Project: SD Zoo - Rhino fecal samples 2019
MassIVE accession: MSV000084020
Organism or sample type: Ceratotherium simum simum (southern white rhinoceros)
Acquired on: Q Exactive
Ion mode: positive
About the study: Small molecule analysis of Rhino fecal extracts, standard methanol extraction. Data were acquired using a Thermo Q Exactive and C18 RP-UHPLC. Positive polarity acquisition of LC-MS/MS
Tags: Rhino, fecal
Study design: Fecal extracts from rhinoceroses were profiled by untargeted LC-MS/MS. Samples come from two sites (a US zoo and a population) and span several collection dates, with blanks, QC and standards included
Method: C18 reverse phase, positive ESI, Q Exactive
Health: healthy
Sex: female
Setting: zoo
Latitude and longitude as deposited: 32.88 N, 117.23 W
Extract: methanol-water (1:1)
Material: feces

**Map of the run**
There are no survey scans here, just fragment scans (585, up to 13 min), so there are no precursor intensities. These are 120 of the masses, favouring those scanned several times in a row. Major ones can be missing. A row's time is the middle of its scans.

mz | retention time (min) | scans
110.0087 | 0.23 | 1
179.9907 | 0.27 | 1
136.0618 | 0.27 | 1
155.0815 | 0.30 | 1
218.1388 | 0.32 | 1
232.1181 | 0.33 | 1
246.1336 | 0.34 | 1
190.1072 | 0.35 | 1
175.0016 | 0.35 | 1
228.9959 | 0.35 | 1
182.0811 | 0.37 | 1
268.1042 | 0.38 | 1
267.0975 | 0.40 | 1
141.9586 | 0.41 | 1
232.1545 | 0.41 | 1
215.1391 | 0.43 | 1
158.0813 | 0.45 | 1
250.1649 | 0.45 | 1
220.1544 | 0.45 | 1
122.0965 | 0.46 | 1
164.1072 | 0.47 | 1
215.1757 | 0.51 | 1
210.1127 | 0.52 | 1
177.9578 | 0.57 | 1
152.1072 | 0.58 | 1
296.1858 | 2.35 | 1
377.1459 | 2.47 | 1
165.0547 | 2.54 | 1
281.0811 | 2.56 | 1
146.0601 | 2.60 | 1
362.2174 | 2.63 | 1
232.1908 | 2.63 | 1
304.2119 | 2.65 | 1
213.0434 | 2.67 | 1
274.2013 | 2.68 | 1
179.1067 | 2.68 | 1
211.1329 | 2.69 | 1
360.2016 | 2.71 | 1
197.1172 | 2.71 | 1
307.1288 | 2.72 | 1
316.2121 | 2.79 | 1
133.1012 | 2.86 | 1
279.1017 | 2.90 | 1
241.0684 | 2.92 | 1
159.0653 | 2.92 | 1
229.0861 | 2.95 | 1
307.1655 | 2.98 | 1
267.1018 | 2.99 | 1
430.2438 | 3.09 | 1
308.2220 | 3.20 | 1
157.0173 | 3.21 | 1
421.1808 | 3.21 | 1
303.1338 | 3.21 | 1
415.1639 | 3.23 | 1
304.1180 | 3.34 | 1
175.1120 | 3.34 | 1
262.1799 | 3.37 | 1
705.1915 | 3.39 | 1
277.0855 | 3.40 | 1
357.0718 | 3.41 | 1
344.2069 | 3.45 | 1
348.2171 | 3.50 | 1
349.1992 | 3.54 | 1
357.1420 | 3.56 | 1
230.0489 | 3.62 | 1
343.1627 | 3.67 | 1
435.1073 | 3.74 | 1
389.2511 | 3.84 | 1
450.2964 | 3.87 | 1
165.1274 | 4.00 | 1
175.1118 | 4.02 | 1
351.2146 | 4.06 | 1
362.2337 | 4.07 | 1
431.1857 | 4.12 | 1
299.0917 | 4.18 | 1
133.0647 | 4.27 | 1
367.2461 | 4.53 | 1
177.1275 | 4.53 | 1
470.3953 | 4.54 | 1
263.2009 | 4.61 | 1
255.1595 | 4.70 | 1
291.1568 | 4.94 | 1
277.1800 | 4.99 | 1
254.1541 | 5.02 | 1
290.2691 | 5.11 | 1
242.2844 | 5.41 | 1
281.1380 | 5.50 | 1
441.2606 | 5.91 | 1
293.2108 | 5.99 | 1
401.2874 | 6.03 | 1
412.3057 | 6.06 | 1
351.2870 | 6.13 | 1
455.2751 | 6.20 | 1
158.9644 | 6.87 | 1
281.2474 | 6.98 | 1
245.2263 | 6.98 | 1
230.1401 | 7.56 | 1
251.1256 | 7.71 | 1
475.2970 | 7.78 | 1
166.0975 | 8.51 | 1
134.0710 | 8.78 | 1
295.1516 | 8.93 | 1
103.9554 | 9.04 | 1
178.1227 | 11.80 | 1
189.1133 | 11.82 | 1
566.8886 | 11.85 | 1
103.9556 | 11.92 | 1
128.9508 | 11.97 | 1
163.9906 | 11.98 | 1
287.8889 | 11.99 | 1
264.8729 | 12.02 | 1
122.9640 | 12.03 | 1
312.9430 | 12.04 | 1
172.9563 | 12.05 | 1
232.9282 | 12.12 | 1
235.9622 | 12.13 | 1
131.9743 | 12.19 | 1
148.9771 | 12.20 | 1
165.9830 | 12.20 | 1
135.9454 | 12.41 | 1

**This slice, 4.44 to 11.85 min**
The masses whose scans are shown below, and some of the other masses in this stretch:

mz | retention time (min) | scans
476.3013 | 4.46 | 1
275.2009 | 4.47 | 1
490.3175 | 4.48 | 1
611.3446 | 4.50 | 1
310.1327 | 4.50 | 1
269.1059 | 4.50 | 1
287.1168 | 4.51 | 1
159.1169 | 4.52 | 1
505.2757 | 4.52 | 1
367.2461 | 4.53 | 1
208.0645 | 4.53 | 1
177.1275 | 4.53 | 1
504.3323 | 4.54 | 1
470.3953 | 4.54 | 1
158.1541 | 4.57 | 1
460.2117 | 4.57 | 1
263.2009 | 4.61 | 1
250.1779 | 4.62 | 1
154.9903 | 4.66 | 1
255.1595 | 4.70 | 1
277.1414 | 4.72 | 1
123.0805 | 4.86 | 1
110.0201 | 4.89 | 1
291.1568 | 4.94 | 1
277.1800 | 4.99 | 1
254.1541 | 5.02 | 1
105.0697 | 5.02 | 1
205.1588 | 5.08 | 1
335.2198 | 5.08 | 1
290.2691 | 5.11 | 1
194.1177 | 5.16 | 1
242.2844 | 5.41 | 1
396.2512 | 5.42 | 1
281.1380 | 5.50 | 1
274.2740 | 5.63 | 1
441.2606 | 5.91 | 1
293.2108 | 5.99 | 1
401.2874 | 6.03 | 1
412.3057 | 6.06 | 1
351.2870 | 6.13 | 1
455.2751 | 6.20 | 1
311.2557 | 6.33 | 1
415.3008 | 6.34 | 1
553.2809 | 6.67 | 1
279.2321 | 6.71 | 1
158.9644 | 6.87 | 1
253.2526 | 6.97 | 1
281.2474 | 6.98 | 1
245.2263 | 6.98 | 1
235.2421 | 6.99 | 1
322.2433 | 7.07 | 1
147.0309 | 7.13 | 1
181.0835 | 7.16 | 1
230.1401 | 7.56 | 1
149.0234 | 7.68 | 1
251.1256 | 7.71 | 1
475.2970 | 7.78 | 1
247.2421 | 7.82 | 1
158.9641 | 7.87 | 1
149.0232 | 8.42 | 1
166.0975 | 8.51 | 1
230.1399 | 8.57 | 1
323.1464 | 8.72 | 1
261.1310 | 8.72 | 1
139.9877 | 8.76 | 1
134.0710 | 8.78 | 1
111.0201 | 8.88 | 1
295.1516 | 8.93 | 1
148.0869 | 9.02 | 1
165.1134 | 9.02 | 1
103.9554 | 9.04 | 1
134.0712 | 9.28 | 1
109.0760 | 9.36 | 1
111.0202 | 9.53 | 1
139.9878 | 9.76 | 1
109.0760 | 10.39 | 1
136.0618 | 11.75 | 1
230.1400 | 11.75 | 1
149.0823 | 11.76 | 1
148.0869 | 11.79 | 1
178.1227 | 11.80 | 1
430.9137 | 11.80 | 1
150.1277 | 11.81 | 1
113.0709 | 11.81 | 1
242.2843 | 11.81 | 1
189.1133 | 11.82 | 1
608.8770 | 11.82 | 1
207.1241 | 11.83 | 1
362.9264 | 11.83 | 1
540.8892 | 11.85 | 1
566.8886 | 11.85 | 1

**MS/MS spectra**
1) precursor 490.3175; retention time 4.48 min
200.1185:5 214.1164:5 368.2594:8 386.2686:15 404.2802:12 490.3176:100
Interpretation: Best ion formula, uncertain: C28H44NO6+. This scan alone may not settle the call.
Annotated peaks:
- 490.3176: C28H44NO6+ (precursor)
- 404.2802: C24H38NO4+ (loss of C4H6O2)
- 386.2686: C24H36NO3+
- 368.2594: C24H34NO2+

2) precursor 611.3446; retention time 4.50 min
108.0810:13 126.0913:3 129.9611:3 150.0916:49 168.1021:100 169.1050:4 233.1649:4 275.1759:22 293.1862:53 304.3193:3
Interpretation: Best ion formula, uncertain: C33H47N4O7+. This scan alone may not settle the call.
Annotated peaks:
- 293.1862: C16H25N2O3+
- 275.1759: C16H23N2O2+
- 168.1021: C9H14NO2+
- 150.0916: C9H12NO+
- 108.0810: C7H10N+

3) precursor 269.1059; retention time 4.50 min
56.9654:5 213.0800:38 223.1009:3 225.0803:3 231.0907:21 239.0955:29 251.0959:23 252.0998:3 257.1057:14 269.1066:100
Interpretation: Reads as metal adduct ion.

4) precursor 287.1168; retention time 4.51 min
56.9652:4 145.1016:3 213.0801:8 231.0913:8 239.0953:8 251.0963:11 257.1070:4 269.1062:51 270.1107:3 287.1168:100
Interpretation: Reads as metal adduct ion.

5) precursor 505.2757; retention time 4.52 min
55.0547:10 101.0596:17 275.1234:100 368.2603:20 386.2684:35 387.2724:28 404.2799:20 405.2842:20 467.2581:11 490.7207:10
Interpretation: Fragments with one fitting formula: 101.0596 C5H9O2+, 55.0547 C4H7+.

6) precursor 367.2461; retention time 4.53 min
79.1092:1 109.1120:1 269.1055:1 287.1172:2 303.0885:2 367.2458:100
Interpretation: Composition C19H36NaO5+; not identified further. This scan alone may not settle the call.

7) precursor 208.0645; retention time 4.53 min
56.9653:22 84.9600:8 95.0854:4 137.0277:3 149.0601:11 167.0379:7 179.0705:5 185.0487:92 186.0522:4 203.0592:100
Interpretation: Probably not a sample metabolite as such: calcium adduct ion, CaC9H14NO2+.

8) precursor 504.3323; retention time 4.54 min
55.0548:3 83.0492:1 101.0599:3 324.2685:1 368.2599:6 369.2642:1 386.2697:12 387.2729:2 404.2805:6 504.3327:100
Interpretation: C29H46NO6+; most likely C29H45NO6 as [M+H]+. No structure assigned.
Annotated peaks:
- 504.3327: C29H46NO6+ (precursor)
- 404.2805: C24H38NO4+
- 386.2697: C24H36NO3+
- 324.2685: C23H34N+
- 101.0599: C5H9O2+
- 83.0492: C5H7O+
- 55.0548: C4H7+

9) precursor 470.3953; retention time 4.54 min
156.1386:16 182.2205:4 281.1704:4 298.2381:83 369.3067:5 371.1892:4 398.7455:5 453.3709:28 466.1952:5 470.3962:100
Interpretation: Best ion formula, uncertain: C26H52N3O4+.
Annotated peaks:
- 470.3962: C26H52N3O4+ (precursor)
- 298.2381: C17H32NO3+
- 156.1386: C9H18NO+

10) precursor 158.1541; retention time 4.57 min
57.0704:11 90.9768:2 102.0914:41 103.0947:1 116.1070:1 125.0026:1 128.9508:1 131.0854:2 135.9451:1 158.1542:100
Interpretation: C9H20NO+; most likely C9H19NO as [M+H]+. No structure assigned. This scan alone may not settle the call.
Annotated peaks:
- 158.1542: C9H20NO+ (precursor)
- 102.0914: C5H12NO+ (loss of C4H8)
- 57.0704: C4H9+
Structure candidates for C9H19NO [M+H]+, most likely first:
- 3-methyl-N-(2-methylpropyl)butanamide, CC(C)CNC(=O)CC(C)C: 0.05
- N-(2-methylpropyl)pentanamide, CCCCC(=O)NCC(C)C: 0.05
- N,N-dibutylformamide, CCCCN(C=O)CCCC: 0.04
- other: 0.86

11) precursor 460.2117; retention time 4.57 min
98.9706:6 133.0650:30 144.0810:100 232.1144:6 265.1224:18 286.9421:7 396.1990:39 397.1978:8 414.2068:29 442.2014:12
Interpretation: Best ion formula, uncertain: C28H30NO5+.
Annotated peaks:
- 442.2014: C28H28NO4+ (loss of H2O)
- 414.2068: C27H28NO3+ (loss of CH2O2)
- 265.1224: C18H17O2+
- 144.0810: C10H10N+
- 133.0650: C9H9O+

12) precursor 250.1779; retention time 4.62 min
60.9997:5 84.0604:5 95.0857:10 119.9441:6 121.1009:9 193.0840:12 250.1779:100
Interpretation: Composition C13H25NNaO2+; not identified further. Another ion of the same compound would help confirm this.

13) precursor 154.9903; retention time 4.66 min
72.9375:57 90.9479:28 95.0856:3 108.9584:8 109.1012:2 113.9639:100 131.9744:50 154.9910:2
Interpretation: Reads as inorganic or metal-containing ion.

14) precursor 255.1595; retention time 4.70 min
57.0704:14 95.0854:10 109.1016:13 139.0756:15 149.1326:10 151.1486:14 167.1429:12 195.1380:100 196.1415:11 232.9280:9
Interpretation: C14H23O4+; most likely C14H22O4 as [M+H]+. No structure assigned.
Annotated peaks:
- 195.1380: C12H19O2+ (loss of C2H4O2)
- 167.1429: C11H19O+ (loss of C3H4O3)
- 151.1486: C11H19+
- 149.1326: C11H17+
- 139.0756: C8H11O2+
- 109.1016: C8H13+
- 95.0854: C7H11+
- 57.0704: C4H9+

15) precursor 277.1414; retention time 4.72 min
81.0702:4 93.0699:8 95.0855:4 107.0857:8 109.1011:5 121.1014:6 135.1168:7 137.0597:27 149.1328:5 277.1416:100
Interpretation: Elutes with scan 14, and the two masses fit one molecule, C14H22O4, as [M+H]+ there and [M+Na]+ here. That would make the ion C14H22NaO4+.
Annotated peaks:
- 277.1416: C14H22NaO4+ (precursor)
- 149.1328: C11H17+
- 137.0597: C8H9O2+
- 135.1168: C10H15+
- 121.1014: C9H13+
- 109.1011: C8H13+
- 107.0857: C8H11+
- 95.0855: C7H11+
- 93.0699: C7H9+
- 81.0702: C6H9+

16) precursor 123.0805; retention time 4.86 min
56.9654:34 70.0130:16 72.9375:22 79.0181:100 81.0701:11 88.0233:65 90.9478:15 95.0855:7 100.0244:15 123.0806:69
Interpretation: C8H11O+; most likely C8H10O as [M+H]+. No structure assigned.

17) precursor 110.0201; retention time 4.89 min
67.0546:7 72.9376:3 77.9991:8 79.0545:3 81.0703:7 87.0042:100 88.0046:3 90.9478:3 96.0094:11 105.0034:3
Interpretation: No confident match or formula.

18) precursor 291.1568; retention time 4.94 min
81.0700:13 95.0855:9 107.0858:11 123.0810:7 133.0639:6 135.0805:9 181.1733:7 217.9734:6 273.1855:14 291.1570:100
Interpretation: Composition C15H24NaO4+; not identified further. Another ion of the same compound would help confirm this.
Annotated peaks:
- 291.1570: C15H24NaO4+ (precursor)
- 135.0805: C9H11O+
- 123.0810: C8H11O+
- 107.0858: C8H11+
- 95.0855: C7H11+
- 81.0700: C6H9+

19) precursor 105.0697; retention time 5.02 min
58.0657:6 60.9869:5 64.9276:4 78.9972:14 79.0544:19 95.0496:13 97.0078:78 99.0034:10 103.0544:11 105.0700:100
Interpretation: Composition C8H9+; not identified further.

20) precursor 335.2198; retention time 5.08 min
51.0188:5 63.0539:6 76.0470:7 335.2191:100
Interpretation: Best ion formula, uncertain: C18H32NaO4+. This scan alone may not settle the call.

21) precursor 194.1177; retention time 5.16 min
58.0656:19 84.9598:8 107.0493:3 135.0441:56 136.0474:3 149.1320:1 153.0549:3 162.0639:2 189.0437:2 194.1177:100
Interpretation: Composition C11H16NO2+; not identified further. This scan alone may not settle the call.
Annotated peaks:
- 194.1177: C11H16NO2+ (precursor)
- 135.0441: C8H7O2+ (loss of C3H9N)
- 107.0493: C7H7O+ (loss of C4H9NO)
- 58.0656: C3H8N+
Structure candidates for C11H16NO2 [M]+, most likely first:
- (4-carboxyphenyl)methyl-trimethylazanium, C[N+](C)(C)Cc1ccc(C(=O)O)cc1: 0.47
- (3-carboxyphenyl)methyl-trimethylazanium, C[N+](C)(C)Cc1cccc(C(=O)O)c1: 0.04
- other: 0.49

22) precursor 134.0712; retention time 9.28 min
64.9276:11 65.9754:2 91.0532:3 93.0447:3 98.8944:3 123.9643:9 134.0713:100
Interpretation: Composition C7H8N3+; not identified further. This scan alone may not settle the call.

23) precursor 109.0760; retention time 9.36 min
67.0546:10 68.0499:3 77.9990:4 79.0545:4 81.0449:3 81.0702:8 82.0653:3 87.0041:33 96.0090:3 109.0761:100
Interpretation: C6H9N2+; most likely C6H8N2 as [M+H]+. No structure assigned.

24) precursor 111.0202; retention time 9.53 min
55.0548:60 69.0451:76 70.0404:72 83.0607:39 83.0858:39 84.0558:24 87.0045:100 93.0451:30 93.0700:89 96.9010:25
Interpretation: No confident match or formula.

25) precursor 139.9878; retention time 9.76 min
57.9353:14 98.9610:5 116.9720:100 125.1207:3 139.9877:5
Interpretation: Reads as inorganic or metal-containing ion.

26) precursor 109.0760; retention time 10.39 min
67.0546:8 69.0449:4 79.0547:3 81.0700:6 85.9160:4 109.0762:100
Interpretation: [M+H]+ of C6H8N2, probably 2,5-dimethylpyrazine, Cc1cnc(C)cn1.

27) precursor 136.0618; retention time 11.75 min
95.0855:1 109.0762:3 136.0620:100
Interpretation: Composition C5H6N5+; not identified further. This scan alone may not settle the call.

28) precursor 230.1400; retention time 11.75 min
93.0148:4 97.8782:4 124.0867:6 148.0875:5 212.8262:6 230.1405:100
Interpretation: Composition C12H16N5+; not identified further. This scan alone may not settle the call.

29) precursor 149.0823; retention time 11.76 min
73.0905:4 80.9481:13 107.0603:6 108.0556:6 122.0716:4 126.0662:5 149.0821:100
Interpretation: Composition C7H9N4+; not identified further.

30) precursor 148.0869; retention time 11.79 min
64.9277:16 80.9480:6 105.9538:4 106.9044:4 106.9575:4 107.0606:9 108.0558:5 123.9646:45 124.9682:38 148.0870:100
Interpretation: Best ion formula, uncertain: C8H10N3+.

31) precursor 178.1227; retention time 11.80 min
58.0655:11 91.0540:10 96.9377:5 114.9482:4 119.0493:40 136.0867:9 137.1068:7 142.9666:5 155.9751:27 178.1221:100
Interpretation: C11H16NO+; most likely C11H16NO as [M]+. No structure assigned.

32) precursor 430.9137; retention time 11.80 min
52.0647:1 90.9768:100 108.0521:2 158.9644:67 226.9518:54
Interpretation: Reads as salt cluster ion.

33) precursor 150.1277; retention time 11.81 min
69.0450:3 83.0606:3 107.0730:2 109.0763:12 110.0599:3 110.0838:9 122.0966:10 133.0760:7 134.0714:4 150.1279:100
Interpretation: Composition C10H16N+; not identified further.

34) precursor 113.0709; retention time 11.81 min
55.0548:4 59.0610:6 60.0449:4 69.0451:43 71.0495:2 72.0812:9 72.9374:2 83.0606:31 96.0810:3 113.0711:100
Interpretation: C5H9N2O+; most likely C5H8N2O as [M+H]+. No structure assigned.
Annotated peaks:
- 113.0711: C5H9N2O+ (precursor)
- 83.0606: C4H7N2+ (loss of CH2O)
- 71.0495: C4H7O+ (loss of CH2N2)
- 69.0451: C3H5N2+ (loss of C2H4O)
- 60.0449: C2H6NO+ (loss of C3H3N)
- 59.0610: C2H7N2+ (loss of C3H2O)
- 55.0548: C4H7+ (loss of CH2N2O)
Structure candidates for C5H8N2O [M+H]+, most likely first:
- OCCn1ccnc1: 0.17
- other: 0.83

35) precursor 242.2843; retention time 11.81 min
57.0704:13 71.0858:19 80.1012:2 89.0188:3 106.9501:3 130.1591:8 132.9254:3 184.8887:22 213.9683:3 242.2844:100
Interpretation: Composition C16H36N+; not identified further. Likely class: Organonitrogen compounds.
Annotated peaks:
- 242.2844: C16H36N+ (precursor)
- 130.1591: C8H20N+
- 71.0858: C5H11+
- 57.0704: C4H9+

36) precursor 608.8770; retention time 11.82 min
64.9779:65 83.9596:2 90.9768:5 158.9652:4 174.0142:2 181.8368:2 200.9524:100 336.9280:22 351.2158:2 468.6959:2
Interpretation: Reads as inorganic or metal-containing ion.

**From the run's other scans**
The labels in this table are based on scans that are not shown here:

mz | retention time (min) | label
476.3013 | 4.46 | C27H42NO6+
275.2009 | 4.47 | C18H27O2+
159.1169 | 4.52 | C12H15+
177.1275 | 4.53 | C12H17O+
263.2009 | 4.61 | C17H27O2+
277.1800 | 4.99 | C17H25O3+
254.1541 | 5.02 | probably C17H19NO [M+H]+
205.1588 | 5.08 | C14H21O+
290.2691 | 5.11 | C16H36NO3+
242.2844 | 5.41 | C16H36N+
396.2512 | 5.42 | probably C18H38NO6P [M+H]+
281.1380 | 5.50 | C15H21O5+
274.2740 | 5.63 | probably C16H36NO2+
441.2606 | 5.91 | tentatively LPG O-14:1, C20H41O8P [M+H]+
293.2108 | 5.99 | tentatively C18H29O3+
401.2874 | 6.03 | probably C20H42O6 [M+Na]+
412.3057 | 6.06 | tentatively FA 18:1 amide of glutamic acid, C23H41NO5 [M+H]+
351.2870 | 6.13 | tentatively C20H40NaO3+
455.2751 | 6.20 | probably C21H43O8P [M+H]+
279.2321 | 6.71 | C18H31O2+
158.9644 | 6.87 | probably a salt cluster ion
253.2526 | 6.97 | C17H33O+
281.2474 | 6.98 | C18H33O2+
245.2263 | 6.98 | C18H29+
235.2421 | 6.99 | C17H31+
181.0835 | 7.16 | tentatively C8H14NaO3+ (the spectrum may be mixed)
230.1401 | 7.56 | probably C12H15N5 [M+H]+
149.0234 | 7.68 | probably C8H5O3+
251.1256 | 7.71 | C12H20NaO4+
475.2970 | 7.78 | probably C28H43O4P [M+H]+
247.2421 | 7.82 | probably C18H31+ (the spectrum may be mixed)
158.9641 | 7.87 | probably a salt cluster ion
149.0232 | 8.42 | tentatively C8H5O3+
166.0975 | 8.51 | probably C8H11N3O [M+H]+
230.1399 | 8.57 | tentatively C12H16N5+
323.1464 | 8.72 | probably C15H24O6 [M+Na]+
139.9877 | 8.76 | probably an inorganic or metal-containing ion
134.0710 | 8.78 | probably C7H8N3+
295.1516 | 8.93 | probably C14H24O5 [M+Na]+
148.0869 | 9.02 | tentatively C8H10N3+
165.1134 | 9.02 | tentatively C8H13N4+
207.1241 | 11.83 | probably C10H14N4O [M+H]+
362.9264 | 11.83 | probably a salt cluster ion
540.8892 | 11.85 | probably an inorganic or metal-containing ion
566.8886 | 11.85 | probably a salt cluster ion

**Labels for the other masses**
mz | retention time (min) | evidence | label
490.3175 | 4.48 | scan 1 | tentatively C28H44NO6+
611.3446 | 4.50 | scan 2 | tentatively C33H47N4O7+
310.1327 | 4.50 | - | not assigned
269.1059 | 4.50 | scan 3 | probably a metal adduct ion
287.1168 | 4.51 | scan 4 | probably a metal adduct ion
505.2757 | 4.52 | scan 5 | not assigned
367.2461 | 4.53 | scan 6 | probably C19H36NaO5+
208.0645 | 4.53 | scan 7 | probably a calcium adduct ion
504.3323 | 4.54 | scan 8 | probably C29H45NO6 [M+H]+
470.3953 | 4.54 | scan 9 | tentatively C26H52N3O4+
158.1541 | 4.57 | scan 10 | probably C9H19NO [M+H]+
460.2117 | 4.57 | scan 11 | tentatively C28H30NO5+
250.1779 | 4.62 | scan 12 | probably C13H25NNaO2+
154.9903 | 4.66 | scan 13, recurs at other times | probably an inorganic or metal-containing ion (perhaps background, or a peak's tail)
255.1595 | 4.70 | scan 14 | probably C14H22O4 [M+H]+
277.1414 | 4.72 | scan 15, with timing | probably [M+Na]+ of the molecule that gives 255.1595 (C14H22O4)
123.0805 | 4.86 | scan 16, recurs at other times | probably C8H10O [M+H]+ (perhaps background, or a peak's tail)
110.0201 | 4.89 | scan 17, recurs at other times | not assigned (perhaps background, or a peak's tail)
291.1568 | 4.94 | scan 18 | probably C15H24NaO4+
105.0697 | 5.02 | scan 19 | probably C8H9+
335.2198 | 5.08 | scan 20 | tentatively C18H32NaO4+
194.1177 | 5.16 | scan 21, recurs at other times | probably C11H16NO2+ (perhaps background, or a peak's tail)
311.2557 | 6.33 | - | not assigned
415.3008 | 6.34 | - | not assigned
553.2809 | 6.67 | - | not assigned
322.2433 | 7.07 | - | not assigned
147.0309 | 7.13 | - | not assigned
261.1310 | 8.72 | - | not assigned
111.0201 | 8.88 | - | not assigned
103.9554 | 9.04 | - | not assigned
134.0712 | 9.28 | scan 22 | probably C7H8N3+
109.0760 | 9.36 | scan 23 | probably C6H8N2 [M+H]+
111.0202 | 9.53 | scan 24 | not assigned
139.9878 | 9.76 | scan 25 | probably an inorganic or metal-containing ion
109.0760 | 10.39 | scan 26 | likely 2,5-dimethylpyrazine, C6H8N2 [M+H]+
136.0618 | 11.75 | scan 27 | probably C5H6N5+
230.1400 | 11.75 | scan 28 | probably C12H16N5+
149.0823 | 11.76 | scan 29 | probably C7H9N4+
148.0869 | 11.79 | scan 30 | tentatively C8H10N3+
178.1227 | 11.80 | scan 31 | probably C11H16NO [M]+
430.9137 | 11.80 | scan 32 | probably a salt cluster ion
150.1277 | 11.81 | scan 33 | probably C10H16N+
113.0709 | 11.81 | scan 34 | probably C5H8N2O [M+H]+
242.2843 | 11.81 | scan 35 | C16H36N+
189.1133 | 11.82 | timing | probably [M+H-H2O]+ of the molecule that gives 207.1241 (C10H14N4O)
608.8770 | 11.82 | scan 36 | probably an inorganic or metal-containing ion

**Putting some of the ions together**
- At 4.70 min, 2 masses probably come from one molecule, C14H22O4: 255.1595 [M+H]+ and 277.1414 [M+Na]+.
- At 11.83 min, 2 masses probably come from one molecule, C10H14N4O: 207.1241 [M+H]+ and 189.1133 [M+H-H2O]+.